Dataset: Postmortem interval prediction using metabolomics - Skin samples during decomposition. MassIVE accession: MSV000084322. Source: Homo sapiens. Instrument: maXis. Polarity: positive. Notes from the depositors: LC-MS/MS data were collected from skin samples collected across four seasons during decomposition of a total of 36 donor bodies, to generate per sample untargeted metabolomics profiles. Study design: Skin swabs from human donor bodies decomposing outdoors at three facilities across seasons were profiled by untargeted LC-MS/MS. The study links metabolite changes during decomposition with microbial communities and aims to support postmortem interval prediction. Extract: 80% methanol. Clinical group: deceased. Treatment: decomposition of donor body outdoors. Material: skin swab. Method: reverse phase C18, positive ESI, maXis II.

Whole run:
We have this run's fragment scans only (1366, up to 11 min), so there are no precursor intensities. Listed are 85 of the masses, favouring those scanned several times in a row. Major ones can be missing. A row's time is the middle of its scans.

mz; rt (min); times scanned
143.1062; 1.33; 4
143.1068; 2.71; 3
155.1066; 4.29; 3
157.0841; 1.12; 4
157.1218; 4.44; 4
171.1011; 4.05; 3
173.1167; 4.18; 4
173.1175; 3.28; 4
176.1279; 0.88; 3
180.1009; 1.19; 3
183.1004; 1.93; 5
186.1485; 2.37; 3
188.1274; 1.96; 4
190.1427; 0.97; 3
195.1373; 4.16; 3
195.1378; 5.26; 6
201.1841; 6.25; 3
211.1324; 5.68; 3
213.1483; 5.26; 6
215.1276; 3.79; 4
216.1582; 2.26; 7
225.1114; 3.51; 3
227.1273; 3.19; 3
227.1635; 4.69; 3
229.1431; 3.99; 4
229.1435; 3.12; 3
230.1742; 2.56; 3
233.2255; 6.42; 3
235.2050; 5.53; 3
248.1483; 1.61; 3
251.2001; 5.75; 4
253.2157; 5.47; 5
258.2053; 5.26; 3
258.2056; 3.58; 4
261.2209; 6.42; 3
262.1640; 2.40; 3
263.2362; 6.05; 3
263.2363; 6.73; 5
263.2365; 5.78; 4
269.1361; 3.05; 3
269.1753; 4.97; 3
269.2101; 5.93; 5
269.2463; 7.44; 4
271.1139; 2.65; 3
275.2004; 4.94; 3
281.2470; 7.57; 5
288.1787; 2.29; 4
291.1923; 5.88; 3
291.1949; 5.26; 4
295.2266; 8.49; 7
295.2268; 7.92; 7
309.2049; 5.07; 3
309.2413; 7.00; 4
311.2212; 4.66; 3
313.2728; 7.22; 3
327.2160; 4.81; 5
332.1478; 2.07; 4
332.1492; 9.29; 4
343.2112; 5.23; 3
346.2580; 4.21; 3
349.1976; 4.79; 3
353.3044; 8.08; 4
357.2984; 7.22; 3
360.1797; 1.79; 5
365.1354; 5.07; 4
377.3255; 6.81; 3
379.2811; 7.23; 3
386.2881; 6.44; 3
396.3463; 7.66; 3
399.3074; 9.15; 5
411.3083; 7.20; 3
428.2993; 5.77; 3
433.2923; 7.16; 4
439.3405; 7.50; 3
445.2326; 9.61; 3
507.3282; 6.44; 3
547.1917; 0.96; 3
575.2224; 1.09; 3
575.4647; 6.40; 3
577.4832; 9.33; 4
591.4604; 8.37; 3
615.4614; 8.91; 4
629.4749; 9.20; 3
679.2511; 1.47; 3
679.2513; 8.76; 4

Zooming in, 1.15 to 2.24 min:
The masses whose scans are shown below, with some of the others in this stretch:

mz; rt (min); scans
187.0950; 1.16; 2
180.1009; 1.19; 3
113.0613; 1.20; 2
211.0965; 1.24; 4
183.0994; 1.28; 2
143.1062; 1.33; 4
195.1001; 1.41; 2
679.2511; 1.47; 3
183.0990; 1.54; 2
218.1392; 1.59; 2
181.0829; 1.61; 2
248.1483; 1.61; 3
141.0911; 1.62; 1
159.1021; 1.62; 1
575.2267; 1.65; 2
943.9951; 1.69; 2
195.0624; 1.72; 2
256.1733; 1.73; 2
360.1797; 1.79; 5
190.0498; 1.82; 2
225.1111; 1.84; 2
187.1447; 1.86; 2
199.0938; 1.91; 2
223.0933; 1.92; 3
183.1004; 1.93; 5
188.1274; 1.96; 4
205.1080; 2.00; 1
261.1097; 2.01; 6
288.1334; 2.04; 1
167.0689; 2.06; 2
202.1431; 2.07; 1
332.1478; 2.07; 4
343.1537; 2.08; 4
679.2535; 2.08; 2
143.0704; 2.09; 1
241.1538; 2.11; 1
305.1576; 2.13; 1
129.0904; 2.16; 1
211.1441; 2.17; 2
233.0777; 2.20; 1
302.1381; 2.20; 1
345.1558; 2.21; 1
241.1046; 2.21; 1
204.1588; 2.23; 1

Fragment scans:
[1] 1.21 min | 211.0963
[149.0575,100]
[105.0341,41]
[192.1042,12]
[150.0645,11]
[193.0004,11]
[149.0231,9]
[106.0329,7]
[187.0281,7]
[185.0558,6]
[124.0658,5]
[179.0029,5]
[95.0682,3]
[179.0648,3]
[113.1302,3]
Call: Composition C11H15O4+; not identified further. This scan alone may not settle the call. Some main peaks are unassigned, so the spectrum may be mixed.

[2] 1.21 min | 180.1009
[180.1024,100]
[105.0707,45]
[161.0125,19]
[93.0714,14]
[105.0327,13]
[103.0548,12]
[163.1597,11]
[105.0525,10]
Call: Composition C10H14NO2+; not identified further. Estimated probability 0.97.
Peak formulas, by exact mass: 180.1024 C10H14NO2+ (precursor); 105.0707 C8H9+ loss of C2H5NO2; 105.0327 C7H5O+ loss of C3H9NO; 103.0548 C8H7+ loss of C2H7NO2; 93.0714 C7H9+ loss of C3H5NO2

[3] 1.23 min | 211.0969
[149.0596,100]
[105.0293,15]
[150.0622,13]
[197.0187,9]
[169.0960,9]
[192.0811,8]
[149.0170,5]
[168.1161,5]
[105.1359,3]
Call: Likely 2-(2-Hydroxyethoxy)ethyl benzoate, O=C(OCCOCCO)c1ccccc1 (C11H14O4, [M+H]+). This scan alone may not settle the call. Estimated probability 0.76.
Chance of each structure for C11H14O4 [M+H]+: 2-(2-Hydroxyethoxy)ethyl benzoate, O=C(OCCOCCO)c1ccccc1: 0.76; something else: 0.24
Peak formulas, by exact mass: 149.0596 C9H9O2+ (piece *CCOC(=O)c1ccccc1)

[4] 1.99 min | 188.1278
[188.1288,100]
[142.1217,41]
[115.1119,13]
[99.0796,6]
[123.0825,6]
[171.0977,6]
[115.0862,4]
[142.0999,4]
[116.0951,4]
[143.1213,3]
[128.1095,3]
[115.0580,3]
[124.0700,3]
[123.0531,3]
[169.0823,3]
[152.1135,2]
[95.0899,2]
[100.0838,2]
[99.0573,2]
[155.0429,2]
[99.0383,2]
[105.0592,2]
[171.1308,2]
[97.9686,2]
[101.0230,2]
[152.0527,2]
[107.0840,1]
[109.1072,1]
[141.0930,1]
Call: Ion C9H18NO3+, likely [M+H]+ of C9H17NO3; structure open. Estimated probability 0.90.
Peak formulas, by exact mass: 188.1288 C9H18NO3+ (precursor); 142.1217 C8H16NO+ loss of CH2O2; 115.1119 C7H15O+ loss of C2H3NO2; 101.0230 C4H5O3+ loss of C5H13N; 99.0796 C6H11O+ loss of C3H7NO2

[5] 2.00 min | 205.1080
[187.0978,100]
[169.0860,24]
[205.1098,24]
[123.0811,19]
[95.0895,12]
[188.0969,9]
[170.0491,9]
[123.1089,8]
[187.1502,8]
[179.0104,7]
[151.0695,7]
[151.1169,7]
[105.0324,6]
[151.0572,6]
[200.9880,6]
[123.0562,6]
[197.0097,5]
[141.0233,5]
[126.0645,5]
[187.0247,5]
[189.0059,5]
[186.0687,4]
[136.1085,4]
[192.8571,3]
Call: Ion C9H17O5+, likely [M+H]+ of C9H16O5; structure open. This scan alone may not settle the call. Estimated probability 0.88.
Peak formulas, by exact mass: 187.0978 C9H15O4+ loss of H2O; 169.0860 C9H13O3+ loss of 2 H2O; 123.0811 C8H11O+; 105.0324 C7H5O+

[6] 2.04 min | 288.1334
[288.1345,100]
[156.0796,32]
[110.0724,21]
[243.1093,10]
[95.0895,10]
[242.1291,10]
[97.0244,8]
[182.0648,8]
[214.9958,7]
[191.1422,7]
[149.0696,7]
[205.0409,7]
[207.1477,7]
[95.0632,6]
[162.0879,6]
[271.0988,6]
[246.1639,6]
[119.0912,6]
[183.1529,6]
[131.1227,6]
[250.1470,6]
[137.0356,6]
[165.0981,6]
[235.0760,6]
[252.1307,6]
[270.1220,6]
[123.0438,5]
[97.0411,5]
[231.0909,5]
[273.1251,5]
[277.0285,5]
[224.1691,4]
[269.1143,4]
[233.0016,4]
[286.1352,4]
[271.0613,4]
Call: Composition C15H18N3O3+; not identified further. This scan alone may not settle the call.

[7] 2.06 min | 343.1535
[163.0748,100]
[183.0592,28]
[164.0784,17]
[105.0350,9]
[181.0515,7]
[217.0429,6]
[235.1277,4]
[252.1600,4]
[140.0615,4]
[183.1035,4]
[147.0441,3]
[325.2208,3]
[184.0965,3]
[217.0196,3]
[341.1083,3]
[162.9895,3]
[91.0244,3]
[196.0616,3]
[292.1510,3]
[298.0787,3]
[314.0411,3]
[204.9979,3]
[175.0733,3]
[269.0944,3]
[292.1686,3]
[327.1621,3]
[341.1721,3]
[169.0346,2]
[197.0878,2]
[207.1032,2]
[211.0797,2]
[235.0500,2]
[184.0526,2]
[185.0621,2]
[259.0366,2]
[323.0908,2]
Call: Likely Di(propylene glycol) dibenzoate, CC(COCC(C)OC(=O)c1ccccc1)OC(=O)c1ccccc1 (C20H22O5, [M+H]+). Estimated probability 0.80.
Chance of each structure for C20H22O5 [M+H]+: Di(propylene glycol) dibenzoate, CC(COCC(C)OC(=O)c1ccccc1)OC(=O)c1ccccc1: 0.80; 2-(2-benzoyloxypropoxy)propyl benzoate, CC(COC(=O)c1ccccc1)OCC(C)OC(=O)c1ccccc1: 0.05; something else: 0.15
Peak formulas, by exact mass: 181.0515 C9H9O4+; 163.0748 C10H11O2+ (piece *CC(C)OC(=O)c1ccccc1); 105.0350 C7H5O+ benzoyl

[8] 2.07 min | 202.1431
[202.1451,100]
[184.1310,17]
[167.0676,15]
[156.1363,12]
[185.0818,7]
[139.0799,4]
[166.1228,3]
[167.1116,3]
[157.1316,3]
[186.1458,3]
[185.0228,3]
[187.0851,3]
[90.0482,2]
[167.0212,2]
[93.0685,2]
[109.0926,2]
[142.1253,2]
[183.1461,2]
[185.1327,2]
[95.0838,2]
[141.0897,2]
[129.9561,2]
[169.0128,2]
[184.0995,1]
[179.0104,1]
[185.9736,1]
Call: Ion formula probably C10H20NO3+.

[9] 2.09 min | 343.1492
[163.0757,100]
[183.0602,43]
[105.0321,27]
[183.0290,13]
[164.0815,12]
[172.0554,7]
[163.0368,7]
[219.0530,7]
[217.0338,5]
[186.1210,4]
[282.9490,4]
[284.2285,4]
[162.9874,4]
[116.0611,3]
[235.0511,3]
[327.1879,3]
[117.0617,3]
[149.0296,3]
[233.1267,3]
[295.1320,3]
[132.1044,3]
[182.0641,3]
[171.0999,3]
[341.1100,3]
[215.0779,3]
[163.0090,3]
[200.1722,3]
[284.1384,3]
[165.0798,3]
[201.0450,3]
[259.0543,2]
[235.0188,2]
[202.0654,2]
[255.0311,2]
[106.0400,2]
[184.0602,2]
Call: Likely Di(propylene glycol) dibenzoate, CC(COCC(C)OC(=O)c1ccccc1)OC(=O)c1ccccc1 (C20H22O5, [M+H]+). This scan alone may not settle the call. Estimated probability 0.76.
Chance of each structure for C20H22O5 [M+H]+: Di(propylene glycol) dibenzoate, CC(COCC(C)OC(=O)c1ccccc1)OC(=O)c1ccccc1: 0.76; 2-(2-benzoyloxypropoxy)propyl benzoate, CC(COC(=O)c1ccccc1)OCC(C)OC(=O)c1ccccc1: 0.04; something else: 0.20
Peak formulas, by exact mass: 183.0290 C8H7O5+; 163.0757 C10H11O2+ (piece *CC(C)OC(=O)c1ccccc1); 105.0321 C7H5O+ benzoyl

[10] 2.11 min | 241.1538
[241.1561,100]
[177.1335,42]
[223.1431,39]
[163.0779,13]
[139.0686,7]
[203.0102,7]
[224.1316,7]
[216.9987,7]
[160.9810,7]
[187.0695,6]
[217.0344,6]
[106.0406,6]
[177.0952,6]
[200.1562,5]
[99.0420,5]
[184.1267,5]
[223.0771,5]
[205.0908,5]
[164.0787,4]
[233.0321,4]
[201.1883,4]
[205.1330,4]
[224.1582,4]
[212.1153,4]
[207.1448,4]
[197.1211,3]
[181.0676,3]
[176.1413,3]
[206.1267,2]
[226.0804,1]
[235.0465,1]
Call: Ion formula probably C12H21N2O3+.

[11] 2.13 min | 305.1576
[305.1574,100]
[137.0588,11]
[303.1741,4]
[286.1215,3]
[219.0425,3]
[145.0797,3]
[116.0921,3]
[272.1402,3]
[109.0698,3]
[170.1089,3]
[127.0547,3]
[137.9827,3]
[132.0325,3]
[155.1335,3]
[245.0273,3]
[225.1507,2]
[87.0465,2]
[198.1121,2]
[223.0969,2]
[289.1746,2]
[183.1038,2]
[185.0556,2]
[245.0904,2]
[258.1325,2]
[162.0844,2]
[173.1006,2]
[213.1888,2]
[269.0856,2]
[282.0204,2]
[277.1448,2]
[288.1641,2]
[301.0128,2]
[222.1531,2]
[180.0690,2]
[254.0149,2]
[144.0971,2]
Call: Ion formula probably C12H26NaO7+. This ion alone may not settle the call.

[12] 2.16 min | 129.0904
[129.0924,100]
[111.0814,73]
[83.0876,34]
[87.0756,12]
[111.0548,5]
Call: Ion C7H13O2+, likely [M+H]+ of C7H12O2; structure open. This scan alone may not settle the call. Estimated probability 0.85.
Chance of each structure for C7H12O2 [M+H]+: 5-propyloxolan-2-one, CCCC1CCC(=O)O1: 0.15; CC1CCC(=O)OC1C: 0.05; 3-Methyl-2-hexenoic acid, CCCC(C)=CC(=O)O: 0.03; something else: 0.77
Peak formulas, by exact mass: 129.0924 C7H13O2+ (precursor); 111.0814 C7H11O+ loss of H2O

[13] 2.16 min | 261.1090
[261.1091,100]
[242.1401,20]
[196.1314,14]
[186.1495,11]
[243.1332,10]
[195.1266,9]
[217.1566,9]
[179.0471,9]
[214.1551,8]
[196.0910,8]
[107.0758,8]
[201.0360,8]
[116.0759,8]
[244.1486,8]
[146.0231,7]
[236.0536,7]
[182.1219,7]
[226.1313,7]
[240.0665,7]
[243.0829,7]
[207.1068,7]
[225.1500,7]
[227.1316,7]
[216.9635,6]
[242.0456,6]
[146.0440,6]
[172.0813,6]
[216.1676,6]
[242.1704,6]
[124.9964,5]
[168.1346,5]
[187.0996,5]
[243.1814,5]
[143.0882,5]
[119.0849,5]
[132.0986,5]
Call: Ion formula probably C13H18NaO4+. This ion alone may not settle the call.

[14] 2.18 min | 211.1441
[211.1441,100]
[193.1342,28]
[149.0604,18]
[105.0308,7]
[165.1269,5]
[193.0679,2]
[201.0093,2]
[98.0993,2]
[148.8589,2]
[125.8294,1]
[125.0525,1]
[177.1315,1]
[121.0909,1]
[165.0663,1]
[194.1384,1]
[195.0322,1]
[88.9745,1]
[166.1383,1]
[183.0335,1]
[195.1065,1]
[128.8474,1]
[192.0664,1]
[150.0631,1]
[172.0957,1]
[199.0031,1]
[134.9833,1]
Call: Composition C11H19N2O2+; not identified further. This scan alone may not settle the call.

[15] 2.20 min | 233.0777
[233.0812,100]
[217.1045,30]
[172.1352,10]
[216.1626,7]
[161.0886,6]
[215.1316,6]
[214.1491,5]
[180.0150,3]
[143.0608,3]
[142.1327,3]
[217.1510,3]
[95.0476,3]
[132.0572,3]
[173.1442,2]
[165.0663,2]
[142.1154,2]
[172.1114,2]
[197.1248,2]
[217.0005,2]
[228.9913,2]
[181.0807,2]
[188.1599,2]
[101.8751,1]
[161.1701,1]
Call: Composition C11H14NaO4+; not identified further. This ion alone may not settle the call.

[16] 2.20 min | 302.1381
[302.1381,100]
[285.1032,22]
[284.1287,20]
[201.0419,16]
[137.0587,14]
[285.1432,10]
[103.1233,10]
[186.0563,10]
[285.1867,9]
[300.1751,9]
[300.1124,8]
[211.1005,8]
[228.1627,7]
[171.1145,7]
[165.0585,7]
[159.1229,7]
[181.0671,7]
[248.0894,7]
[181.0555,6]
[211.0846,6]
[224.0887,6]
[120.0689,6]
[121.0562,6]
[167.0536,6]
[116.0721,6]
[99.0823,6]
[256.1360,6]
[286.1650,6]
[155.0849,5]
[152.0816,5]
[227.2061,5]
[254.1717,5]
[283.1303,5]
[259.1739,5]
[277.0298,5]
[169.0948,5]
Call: Ion formula probably C17H20NO4+.

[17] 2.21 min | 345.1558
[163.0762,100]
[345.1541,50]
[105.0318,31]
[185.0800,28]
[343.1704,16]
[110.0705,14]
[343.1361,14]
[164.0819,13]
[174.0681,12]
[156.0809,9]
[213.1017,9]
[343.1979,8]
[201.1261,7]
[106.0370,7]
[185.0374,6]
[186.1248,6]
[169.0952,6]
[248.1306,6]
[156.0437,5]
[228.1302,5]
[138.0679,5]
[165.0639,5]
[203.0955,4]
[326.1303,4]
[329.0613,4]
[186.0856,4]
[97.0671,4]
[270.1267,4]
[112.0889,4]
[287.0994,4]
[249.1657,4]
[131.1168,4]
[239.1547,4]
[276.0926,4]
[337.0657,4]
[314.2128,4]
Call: Ranked ion formulas (unconfirmed): C17H21N4O4+ 0.19. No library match.

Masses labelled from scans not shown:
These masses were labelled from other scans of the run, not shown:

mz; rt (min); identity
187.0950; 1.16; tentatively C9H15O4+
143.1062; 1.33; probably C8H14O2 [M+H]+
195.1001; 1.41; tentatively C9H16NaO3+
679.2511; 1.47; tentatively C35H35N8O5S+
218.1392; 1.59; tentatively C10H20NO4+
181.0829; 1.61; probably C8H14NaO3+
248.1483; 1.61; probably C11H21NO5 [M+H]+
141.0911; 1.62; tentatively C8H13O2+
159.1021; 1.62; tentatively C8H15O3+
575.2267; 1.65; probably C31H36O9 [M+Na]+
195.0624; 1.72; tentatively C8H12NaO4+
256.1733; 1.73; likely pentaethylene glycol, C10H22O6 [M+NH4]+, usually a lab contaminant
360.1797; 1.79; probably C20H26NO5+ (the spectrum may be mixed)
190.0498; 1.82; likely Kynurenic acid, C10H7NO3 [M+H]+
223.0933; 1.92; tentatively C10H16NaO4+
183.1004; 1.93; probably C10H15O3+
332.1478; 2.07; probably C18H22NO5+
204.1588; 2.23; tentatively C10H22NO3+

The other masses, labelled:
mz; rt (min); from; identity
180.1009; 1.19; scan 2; C10H14NO2+
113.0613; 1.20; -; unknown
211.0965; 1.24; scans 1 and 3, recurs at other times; likely 2-(2-Hydroxyethoxy)ethyl benzoate, C11H14O4 [M+H]+, usually a lab contaminant (perhaps background, or a peak's tail)
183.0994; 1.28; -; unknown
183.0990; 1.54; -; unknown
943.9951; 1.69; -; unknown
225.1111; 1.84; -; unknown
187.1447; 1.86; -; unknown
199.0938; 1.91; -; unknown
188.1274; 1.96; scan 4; probably C9H17NO3 [M+H]+
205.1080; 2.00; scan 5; probably C9H16O5 [M+H]+
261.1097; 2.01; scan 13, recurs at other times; tentatively C13H18NaO4+ (perhaps background, or a peak's tail)
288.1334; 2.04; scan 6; probably C15H18N3O3+
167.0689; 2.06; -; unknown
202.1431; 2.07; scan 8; tentatively C10H20NO3+
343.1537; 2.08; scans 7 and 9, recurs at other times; likely Di(propylene glycol) dibenzoate, C20H22O5 [M+H]+, usually a lab contaminant (perhaps background, or a peak's tail)
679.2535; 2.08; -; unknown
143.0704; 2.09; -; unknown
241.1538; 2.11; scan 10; tentatively C12H21N2O3+
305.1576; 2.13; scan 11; tentatively C12H26NaO7+
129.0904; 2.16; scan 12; probably C7H12O2 [M+H]+
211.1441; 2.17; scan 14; probably C11H19N2O2+
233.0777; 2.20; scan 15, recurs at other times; probably C11H14NaO4+ (perhaps background, or a peak's tail)
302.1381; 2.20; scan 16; tentatively C17H20NO4+
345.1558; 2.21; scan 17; unknown
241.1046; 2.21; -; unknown